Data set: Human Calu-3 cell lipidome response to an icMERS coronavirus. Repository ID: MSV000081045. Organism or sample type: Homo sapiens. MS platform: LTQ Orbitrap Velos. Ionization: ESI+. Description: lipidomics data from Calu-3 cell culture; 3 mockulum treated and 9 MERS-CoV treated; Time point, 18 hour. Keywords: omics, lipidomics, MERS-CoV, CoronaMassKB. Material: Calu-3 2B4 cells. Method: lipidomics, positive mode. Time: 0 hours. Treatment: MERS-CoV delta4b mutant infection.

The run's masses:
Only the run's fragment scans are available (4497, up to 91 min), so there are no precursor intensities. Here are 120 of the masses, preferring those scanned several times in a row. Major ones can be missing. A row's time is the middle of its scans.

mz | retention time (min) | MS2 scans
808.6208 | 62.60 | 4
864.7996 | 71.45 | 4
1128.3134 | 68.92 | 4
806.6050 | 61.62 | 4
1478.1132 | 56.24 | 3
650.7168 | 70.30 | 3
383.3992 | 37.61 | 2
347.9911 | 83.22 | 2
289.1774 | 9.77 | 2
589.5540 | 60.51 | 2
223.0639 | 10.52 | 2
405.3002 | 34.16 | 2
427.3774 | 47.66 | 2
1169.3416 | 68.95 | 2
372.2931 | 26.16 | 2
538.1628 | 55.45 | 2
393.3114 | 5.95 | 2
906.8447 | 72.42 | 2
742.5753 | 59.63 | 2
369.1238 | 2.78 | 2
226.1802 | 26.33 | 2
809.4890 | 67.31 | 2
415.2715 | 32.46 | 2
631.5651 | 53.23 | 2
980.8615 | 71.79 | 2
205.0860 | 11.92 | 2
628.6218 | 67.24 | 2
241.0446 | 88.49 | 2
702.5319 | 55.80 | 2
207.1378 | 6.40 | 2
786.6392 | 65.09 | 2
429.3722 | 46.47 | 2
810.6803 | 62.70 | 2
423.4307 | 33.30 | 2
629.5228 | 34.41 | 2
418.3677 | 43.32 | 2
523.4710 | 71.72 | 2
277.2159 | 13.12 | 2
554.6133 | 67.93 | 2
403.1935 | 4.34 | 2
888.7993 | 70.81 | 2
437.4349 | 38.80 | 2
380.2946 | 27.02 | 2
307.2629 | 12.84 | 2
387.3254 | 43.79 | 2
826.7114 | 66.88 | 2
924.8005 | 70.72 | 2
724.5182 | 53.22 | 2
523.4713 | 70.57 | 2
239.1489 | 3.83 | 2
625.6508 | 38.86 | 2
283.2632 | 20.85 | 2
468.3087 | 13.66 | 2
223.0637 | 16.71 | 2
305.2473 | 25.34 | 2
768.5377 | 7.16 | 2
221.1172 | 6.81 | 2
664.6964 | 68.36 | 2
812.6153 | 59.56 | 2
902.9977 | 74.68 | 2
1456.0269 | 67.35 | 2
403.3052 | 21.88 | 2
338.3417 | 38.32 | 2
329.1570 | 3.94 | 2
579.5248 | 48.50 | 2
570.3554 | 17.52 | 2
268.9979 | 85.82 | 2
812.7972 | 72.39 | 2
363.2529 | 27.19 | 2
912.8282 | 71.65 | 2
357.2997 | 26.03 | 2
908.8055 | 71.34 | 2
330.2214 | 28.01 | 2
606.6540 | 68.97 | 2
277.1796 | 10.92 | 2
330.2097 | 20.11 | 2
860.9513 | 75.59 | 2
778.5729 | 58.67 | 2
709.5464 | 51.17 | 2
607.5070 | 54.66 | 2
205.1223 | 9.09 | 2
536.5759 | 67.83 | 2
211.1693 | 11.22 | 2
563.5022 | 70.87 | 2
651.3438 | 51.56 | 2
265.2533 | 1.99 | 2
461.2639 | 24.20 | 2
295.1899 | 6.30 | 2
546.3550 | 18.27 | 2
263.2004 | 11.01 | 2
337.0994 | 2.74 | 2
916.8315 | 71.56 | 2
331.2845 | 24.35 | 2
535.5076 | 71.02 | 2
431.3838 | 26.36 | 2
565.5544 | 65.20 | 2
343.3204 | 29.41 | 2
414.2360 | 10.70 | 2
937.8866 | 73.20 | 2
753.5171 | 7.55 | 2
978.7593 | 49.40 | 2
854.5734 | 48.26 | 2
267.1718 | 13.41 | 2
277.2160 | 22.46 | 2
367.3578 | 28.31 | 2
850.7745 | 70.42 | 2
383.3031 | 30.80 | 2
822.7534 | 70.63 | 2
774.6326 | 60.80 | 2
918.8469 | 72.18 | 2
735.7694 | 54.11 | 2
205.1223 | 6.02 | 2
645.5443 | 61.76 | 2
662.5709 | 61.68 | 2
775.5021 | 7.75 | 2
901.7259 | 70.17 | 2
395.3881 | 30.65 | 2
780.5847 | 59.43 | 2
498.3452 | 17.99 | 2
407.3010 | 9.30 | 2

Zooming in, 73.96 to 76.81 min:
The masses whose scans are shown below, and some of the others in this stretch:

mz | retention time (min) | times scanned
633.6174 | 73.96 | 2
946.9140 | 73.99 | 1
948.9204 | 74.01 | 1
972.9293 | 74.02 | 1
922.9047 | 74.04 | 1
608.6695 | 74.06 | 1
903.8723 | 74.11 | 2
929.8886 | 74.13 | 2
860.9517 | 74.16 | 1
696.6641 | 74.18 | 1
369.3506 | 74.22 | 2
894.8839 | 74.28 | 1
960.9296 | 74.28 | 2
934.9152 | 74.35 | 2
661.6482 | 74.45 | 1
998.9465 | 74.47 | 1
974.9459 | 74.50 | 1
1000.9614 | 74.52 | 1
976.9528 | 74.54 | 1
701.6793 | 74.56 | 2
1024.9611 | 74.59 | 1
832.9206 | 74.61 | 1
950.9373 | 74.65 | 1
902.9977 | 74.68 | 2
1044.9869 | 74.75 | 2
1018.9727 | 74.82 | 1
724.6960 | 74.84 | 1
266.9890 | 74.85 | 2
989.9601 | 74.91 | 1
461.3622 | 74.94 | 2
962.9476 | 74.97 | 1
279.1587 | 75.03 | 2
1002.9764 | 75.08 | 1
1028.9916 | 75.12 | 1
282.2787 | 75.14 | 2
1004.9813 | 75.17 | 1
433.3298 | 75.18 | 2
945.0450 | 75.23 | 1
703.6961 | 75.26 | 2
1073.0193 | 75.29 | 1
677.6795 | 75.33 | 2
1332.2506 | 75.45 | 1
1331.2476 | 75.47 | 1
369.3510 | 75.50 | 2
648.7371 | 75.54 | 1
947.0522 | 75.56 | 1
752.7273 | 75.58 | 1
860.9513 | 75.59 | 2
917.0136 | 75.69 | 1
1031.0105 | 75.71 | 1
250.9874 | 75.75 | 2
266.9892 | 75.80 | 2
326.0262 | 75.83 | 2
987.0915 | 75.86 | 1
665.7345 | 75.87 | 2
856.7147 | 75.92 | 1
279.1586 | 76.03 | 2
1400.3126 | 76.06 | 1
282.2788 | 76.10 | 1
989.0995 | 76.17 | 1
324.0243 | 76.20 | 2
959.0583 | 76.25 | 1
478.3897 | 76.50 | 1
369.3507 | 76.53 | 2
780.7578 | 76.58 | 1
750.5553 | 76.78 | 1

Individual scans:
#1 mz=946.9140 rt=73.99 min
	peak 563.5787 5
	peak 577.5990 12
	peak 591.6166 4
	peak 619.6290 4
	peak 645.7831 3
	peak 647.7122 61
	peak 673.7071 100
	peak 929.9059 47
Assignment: Tentative composition C61H120NO5+. A better scan would help confirm this.

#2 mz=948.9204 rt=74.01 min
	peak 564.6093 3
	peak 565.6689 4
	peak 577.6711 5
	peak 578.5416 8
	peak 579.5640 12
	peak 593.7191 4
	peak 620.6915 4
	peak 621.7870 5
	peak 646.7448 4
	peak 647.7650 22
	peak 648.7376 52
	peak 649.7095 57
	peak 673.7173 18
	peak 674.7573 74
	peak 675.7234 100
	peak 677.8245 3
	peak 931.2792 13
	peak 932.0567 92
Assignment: Tentative composition C61H120NO5+. The selected precursor is its M+2 isotope peak.

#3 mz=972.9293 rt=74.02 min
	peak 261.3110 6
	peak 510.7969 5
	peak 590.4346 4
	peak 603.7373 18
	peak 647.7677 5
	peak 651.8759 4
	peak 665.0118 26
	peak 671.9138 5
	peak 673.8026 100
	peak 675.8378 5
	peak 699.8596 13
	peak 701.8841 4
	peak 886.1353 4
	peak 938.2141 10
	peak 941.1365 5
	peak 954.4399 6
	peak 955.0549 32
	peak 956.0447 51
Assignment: Tentative composition C63H122NO5+. A better scan would help confirm this.

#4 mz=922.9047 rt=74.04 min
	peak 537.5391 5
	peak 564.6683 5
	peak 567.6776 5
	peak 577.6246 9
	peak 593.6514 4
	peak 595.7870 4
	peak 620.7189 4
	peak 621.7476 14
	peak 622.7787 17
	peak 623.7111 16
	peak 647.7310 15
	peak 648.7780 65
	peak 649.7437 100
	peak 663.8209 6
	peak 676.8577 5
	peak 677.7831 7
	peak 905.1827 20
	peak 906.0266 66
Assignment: Tentative composition C59H118NO5+. The selected precursor is its M+2 isotope peak.

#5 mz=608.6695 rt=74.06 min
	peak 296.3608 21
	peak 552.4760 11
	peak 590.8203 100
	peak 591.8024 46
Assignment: Likely inorganic or metal-containing ion.

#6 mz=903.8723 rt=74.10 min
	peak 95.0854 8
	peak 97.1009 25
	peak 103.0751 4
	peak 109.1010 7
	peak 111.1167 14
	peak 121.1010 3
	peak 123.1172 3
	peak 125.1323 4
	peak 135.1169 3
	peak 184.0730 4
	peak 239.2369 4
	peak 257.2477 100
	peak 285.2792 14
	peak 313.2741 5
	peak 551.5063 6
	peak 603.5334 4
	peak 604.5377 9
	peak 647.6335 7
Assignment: Tentative composition C59H115O5+.
Peaks:
- 95.0854 C7H11+
- 97.1009 C7H13+
- 103.0751 C5H11O2+
- 109.1010 C8H13+
- 111.1167 C8H15+
- 125.1323 C9H17+
- 239.2369 C16H31O+
- 257.2477 C16H33O2+
- 285.2792 C18H37O2+
- 313.2741 C19H37O3+
- 647.6335 C43H83O3+

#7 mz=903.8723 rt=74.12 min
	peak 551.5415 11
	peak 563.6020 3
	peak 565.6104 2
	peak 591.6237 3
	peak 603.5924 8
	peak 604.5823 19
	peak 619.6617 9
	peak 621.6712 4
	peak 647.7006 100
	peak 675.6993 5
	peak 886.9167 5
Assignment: Tentative composition C59H115O5+. This ion alone may not settle the call.

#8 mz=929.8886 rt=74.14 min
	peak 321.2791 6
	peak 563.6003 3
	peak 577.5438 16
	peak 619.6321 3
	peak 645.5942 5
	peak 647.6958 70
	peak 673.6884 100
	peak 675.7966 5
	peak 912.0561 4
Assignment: Tentative composition C61H117O5+.
Peaks:
- 321.2791 C21H37O2+
- 673.6884 C46H89O2+

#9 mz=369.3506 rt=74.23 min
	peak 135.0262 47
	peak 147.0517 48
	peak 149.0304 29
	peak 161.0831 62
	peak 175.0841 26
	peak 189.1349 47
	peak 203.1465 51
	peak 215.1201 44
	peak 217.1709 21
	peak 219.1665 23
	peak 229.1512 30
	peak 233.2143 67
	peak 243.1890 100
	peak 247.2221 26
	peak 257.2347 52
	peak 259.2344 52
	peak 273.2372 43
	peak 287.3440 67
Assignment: Composition C27H45+; not identified further. A better scan would help confirm this. Some main peaks are unassigned, so the spectrum may be mixed.

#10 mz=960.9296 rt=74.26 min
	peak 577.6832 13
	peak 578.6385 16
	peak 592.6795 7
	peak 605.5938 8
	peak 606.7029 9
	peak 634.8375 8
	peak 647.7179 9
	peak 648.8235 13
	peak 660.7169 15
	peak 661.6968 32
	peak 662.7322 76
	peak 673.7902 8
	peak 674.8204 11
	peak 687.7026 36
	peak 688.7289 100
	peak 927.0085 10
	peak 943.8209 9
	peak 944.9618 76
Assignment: Tentative composition C62H122NO5+. A better scan would help confirm this.

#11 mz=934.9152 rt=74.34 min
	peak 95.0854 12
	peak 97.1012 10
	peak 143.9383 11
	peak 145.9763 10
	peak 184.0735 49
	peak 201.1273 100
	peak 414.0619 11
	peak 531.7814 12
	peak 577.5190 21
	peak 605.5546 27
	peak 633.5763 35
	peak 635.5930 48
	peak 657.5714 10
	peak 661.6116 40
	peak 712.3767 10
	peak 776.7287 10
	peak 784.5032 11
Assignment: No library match. Formula: undetermined. Small ions: 97.1012 C7H13+, 95.0854 C7H11+.

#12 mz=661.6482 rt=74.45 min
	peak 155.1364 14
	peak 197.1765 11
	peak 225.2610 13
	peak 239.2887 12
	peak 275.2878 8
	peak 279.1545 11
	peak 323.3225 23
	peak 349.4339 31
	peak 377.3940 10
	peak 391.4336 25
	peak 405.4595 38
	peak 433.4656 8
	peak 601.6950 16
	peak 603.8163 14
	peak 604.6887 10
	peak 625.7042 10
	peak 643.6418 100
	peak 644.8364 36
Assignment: Tentative composition C44H85O3+.

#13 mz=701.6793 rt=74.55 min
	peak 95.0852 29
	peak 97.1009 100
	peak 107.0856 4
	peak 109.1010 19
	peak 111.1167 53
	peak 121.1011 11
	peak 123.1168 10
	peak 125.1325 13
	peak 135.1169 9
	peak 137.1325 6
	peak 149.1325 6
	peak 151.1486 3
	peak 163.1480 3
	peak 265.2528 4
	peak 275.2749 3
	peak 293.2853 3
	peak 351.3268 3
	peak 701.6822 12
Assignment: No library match. Tentative formulas, best first: C47H89O3+ 0.84. If right, neutral C47H88O3, [M+H]+. Assuming C47H89O3+: assigned product ions: 265.2528 C18H33O+, 149.1325 C11H17+, 137.1325 C10H17+, 135.1169 C10H15+, 125.1325 C9H17+, 123.1168 C9H15+, 121.1011 C9H13+, 111.1167 C8H15+, 109.1010 C8H13+, 97.1009 C7H13+, 95.0852 C7H11+.

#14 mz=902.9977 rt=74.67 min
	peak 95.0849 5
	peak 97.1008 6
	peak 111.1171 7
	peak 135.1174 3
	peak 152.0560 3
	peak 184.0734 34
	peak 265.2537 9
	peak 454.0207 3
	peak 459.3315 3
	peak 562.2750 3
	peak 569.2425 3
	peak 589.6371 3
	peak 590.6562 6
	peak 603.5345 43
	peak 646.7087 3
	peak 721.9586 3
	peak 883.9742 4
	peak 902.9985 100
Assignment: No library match. Formula: undetermined. Small ions: 135.1174 C10H15+, 111.1171 C8H15+, 97.1008 C7H13+, 95.0849 C7H11+.

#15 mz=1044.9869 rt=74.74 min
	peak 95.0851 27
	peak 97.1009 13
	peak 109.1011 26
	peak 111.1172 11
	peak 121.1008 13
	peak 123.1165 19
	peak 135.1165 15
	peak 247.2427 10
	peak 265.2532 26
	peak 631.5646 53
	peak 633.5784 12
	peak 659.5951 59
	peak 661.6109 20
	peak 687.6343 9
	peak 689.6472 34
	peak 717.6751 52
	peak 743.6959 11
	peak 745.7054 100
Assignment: Tentative composition C67H130NO6+.
Peaks:
- 95.0851 C7H11+
- 97.1009 C7H13+
- 109.1011 C8H13+
- 111.1172 C8H15+
- 121.1008 C9H13+
- 123.1165 C9H15+
- 135.1165 C10H15+
- 247.2427 C18H31+
- 265.2532 C18H33O+
- 631.5646 C41H75O4+
- 659.5951 C43H79O4+
- 661.6109 C43H81O4+
- 689.6472 C45H85O4+
- 717.6751 C47H89O4+
- 745.7054 C49H93O4+

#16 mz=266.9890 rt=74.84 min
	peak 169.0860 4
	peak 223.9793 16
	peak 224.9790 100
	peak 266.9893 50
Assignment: Likely inorganic or metal-containing ion.

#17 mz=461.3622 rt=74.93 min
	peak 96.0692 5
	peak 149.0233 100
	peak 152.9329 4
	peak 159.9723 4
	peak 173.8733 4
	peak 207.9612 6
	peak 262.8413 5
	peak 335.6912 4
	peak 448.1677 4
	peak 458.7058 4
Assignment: Tentative composition C29H49O4+.
Structure candidates for C29H48O4 [M+H]+, most likely first:
- 17% 1-O-decyl 2-O-undecyl benzene-1,2-dicarboxylate, CCCCCCCCCCCOC(=O)c1ccccc1C(=O)OCCCCCCCCCC
- 5% 1-O-decyl 2-O-(9-methyldecyl) benzene-1,2-dicarboxylate, CCCCCCCCCCOC(=O)c1ccccc1C(=O)OCCCCCCCCC(C)C
- 4% 1-O-hexadecyl 2-O-(3-methylbutyl) benzene-1,2-dicarboxylate, CCCCCCCCCCCCCCCCOC(=O)c1ccccc1C(=O)OCCC(C)C
- 3% CCCCCCCCCCCCCCOC(=O)c1ccccc1C(=O)OC(C)CCC(C)C
- 3% 2-O-(8-methylnonyl) 1-O-undecyl benzene-1,2-dicarboxylate, CCCCCCCCCCCOC(=O)c1ccccc1C(=O)OCCCCCCCC(C)C
- 68% something else
Peaks:
- 149.0233 C8H5O3+

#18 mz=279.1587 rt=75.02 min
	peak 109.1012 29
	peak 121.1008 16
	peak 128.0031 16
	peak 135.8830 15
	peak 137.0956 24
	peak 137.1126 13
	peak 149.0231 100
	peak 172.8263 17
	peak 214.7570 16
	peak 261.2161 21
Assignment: Likely formula C16H22O4 ([M+H]+, ion C16H23O4+).
Structure candidates for C16H22O4 [M+H]+, most likely first:
- 30% Dibutyl phthalate, CCCCOC(=O)c1ccccc1C(=O)OCCCC
- 70% something else
Peaks:
- 109.1012 C8H13+ (C8H10O4 lost)
- 121.1008 C9H13+ (C7H10O4 lost)
- 137.0956 C9H13O+ (C7H10O3 lost)
- 149.0231 C8H5O3+ (C8H18O lost)

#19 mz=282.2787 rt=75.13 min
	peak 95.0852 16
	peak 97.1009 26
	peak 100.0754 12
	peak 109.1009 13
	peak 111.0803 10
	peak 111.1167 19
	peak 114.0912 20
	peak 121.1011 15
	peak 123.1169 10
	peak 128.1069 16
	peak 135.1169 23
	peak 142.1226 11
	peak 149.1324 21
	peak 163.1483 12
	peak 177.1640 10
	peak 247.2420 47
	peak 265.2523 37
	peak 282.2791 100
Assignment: Lipid FA 18:1 amide (C18H35NO, [M+H]+), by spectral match. The chain is known only by its carbons and double bonds.
Peaks:
- 95.0852 C7H11+ (C11H25NO lost)
- 97.1009 C7H13+ (C11H23NO lost)
- 100.0754 C5H10NO+ (C13H26 lost)
- 109.1009 C8H13+ (C10H23NO lost)
- 111.0803 C7H11O+ (C11H25N lost)
- 111.1167 C8H15+ (C10H21NO lost)
- 114.0912 C6H12NO+ (C12H24 lost)
- 121.1011 C9H13+
- 123.1169 C9H15+ (C9H21NO lost)
- 128.1069 C7H14NO+ (C11H22 lost)
- 135.1169 C10H15+
- 142.1226 C8H16NO+ (C10H20 lost)
- 149.1324 C11H17+
- 247.2420 C18H31+ (H2O + NH3 lost)
- 265.2523 C18H33O+ (NH3 lost)
- 282.2791 precursor

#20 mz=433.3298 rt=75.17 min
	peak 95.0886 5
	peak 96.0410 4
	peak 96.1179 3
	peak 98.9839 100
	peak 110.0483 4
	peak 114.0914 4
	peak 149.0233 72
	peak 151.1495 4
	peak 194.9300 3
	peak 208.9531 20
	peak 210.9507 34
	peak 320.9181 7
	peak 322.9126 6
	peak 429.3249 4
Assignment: Tentative composition C27H45O4+. A better scan would help confirm this. Some main peaks are unassigned, so the spectrum may be mixed.

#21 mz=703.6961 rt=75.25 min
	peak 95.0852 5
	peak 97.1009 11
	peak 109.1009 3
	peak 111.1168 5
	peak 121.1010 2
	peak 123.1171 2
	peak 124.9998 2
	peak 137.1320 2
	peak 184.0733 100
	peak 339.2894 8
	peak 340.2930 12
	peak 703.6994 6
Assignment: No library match. Formula: undetermined. Small ions: 111.1168 C8H15+, 97.1009 C7H13+, 95.0852 C7H11+.

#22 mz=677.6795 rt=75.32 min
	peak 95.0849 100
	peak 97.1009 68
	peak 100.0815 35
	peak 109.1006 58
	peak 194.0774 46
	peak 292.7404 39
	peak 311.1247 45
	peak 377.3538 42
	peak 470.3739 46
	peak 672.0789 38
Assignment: Likely formula C45H88O3 ([M+H]+, ion C45H89O3+).

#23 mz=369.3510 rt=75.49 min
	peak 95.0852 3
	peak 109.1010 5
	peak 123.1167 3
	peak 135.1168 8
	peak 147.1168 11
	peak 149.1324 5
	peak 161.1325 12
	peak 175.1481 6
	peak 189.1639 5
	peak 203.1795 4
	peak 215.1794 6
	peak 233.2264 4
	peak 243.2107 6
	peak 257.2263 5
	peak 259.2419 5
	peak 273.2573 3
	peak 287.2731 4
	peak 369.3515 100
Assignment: Composition C27H45+; not identified further. Class: Steroids and steroid derivatives.
Peaks:
- 95.0852 C7H11+
- 109.1010 C8H13+
- 123.1167 C9H15+
- 135.1168 C10H15+
- 147.1168 C11H15+
- 149.1324 C11H17+
- 161.1325 C12H17+
- 175.1481 C13H19+ (C14H26 lost)
- 189.1639 C14H21+ (C13H24 lost)
- 203.1795 C15H23+ (C12H22 lost)
- 215.1794 C16H23+ (C11H22 lost)
- 233.2264 C17H29+ (C10H16 lost)
- 243.2107 C18H27+ (C9H18 lost)
- 257.2263 C19H29+ (C8H16 lost)
- 259.2419 C19H31+ (C8H14 lost)
- 273.2573 C20H33+ (C7H12 lost)
- 287.2731 C21H35+ (C6H10 lost)
- 369.3515 precursor

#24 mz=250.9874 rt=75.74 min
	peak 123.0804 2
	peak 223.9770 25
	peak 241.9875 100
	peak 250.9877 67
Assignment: Likely inorganic or metal-containing ion.

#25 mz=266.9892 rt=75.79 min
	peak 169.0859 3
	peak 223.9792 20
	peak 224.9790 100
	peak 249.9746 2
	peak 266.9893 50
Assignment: Likely inorganic or metal-containing ion.

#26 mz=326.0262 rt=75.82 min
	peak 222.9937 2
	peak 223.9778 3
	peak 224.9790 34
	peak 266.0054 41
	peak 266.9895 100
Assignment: Best formula C12H11N3O4S2 as [M+H]+; not identified further.
Peaks:
- 224.9790 C8H5N2O2S2+ (C4H7NO2 lost)
- 266.0054 C10H8N3O2S2+ (C2H4O2 lost)
- 266.9895 C10H7N2O3S2+ (C2H5NO lost)

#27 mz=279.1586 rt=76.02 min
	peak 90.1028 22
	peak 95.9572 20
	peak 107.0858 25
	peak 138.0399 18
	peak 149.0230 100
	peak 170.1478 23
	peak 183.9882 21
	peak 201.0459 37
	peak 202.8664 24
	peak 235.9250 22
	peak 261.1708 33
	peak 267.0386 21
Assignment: Likely formula C16H22O4 ([M+H]+, ion C16H23O4+).

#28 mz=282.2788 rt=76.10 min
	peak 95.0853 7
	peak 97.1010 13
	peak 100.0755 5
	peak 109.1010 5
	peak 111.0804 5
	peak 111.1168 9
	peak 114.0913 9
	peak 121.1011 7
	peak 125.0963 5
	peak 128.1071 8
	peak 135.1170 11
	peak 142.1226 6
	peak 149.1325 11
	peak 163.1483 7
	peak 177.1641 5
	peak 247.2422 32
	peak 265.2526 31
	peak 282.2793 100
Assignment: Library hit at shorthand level: FA 18:1 amide | C18H35NO | [M+H]+.
Peaks:
- 95.0853 C7H11+ (C11H25NO lost)
- 97.1010 C7H13+ (C11H23NO lost)
- 100.0755 C5H10NO+ (C13H26 lost)
- 109.1010 C8H13+ (C10H23NO lost)
- 111.0804 C7H11O+ (C11H25N lost)
- 111.1168 C8H15+ (C10H21NO lost)
- 114.0913 C6H12NO+ (C12H24 lost)
- 121.1011 C9H13+
- 125.0963 C8H13O+ (C10H23N lost)
- 128.1071 C7H14NO+ (C11H22 lost)
- 135.1170 C10H15+
- 142.1226 C8H16NO+ (C10H20 lost)
- 149.1325 C11H17+
- 247.2422 C18H31+ (H2O + NH3 lost)
- 265.2526 C18H33O+ (NH3 lost)
- 282.2793 precursor

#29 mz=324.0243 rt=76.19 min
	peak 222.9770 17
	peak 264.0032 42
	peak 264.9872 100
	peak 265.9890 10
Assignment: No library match. Tentative formulas, best first: C8H16KNO8P+ 0.48. Precursor loses C2H4O2 to 264.0032.

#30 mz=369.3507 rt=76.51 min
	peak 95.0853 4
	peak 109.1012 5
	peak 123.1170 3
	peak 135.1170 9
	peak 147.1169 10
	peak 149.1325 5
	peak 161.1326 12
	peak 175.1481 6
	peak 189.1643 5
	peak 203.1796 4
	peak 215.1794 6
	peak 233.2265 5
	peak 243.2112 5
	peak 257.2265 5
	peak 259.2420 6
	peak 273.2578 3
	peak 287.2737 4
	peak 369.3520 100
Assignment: Composition C27H45+; not identified further.
Peaks:
- 95.0853 C7H11+
- 109.1012 C8H13+
- 123.1170 C9H15+
- 135.1170 C10H15+
- 147.1169 C11H15+
- 149.1325 C11H17+
- 161.1326 C12H17+
- 175.1481 C13H19+ (C14H26 lost)
- 189.1643 C14H21+ (C13H24 lost)
- 203.1796 C15H23+ (C12H22 lost)
- 215.1794 C16H23+ (C11H22 lost)
- 233.2265 C17H29+ (C10H16 lost)
- 243.2112 C18H27+ (C9H18 lost)
- 257.2265 C19H29+ (C8H16 lost)
- 259.2420 C19H31+ (C8H14 lost)
- 273.2578 C20H33+ (C7H12 lost)
- 287.2737 C21H35+ (C6H10 lost)
- 369.3520 precursor

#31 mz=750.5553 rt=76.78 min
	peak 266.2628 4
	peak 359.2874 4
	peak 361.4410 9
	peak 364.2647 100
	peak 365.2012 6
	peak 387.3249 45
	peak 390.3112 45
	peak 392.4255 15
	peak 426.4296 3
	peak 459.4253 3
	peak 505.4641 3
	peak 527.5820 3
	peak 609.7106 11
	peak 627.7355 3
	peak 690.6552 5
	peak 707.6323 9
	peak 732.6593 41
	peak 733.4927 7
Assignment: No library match. Tentative formulas, best first: C49H72N3O3+ 0.08.

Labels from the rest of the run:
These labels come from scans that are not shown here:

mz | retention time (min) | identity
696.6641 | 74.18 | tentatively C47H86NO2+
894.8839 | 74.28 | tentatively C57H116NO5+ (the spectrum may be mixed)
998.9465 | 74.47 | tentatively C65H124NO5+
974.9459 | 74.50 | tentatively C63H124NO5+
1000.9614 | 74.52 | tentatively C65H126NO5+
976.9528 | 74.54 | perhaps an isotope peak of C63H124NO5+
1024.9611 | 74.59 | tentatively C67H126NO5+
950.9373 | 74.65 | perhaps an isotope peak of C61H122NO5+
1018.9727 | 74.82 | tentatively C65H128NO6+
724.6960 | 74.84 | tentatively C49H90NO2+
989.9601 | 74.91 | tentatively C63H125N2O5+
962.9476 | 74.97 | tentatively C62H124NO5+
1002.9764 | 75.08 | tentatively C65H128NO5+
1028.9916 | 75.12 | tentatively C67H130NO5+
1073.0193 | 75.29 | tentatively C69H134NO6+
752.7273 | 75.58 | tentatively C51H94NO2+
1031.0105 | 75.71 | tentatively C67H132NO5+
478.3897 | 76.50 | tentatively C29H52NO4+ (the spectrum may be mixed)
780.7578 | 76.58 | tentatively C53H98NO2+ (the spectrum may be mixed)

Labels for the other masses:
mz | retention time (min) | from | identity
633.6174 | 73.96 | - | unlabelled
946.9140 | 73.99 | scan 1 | tentatively C61H120NO5+
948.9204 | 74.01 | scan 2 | perhaps an isotope peak of C61H120NO5+
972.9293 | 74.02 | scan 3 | tentatively C63H122NO5+
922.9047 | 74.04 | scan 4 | perhaps an isotope peak of C59H118NO5+
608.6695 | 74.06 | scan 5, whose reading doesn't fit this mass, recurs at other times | unlabelled (perhaps background, or a peak's tail)
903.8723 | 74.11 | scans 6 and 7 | tentatively C59H115O5+
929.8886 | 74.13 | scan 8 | tentatively C61H117O5+
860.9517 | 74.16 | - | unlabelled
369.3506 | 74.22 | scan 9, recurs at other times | probably C27H45+ (the spectrum may be mixed) (perhaps background, or a peak's tail)
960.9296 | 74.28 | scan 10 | tentatively C62H122NO5+
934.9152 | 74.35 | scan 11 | unlabelled
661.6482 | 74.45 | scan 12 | tentatively C44H85O3+
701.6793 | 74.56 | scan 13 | unlabelled
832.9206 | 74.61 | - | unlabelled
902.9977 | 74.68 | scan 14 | unlabelled
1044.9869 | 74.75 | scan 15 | tentatively C67H130NO6+
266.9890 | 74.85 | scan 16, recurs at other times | probably an inorganic or metal-containing ion (perhaps background, or a peak's tail)
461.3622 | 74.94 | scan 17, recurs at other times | tentatively C29H49O4+ (perhaps background, or a peak's tail)
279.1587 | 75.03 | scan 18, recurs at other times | probably C16H22O4 [M+H]+ (perhaps background, or a peak's tail)
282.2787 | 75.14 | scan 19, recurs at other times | putatively FA 18:1 amide, C18H35NO [M+H]+, usually a lab contaminant (perhaps background, or a peak's tail)
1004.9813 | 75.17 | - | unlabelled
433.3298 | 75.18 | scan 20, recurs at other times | tentatively C27H45O4+ (the spectrum may be mixed) (perhaps background, or a peak's tail)
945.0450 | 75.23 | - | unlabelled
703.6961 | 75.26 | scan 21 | unlabelled
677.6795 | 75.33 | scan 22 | probably C45H88O3 [M+H]+
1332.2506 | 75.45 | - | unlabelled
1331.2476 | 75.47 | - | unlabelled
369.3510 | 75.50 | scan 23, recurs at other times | C27H45+ (perhaps background, or a peak's tail)
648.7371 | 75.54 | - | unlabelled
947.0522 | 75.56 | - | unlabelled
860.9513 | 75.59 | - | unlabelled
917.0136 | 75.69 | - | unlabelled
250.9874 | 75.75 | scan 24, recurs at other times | probably an inorganic or metal-containing ion (perhaps background, or a peak's tail)
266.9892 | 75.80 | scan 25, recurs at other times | probably an inorganic or metal-containing ion (perhaps background, or a peak's tail)
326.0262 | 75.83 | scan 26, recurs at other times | probably C12H11N3O4S2 [M+H]+ (perhaps background, or a peak's tail)
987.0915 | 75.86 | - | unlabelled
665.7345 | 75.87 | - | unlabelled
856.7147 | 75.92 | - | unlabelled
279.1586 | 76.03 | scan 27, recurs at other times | probably C16H22O4 [M+H]+ (perhaps background, or a peak's tail)
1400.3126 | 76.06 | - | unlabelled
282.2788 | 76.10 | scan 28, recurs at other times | putatively FA 18:1 amide, C18H35NO [M+H]+, usually a lab contaminant (perhaps background, or a peak's tail)
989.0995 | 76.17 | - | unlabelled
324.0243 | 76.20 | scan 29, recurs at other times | unlabelled (perhaps background, or a peak's tail)
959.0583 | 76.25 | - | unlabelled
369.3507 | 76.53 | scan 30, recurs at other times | C27H45+ (perhaps background, or a peak's tail)
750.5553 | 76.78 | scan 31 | unlabelled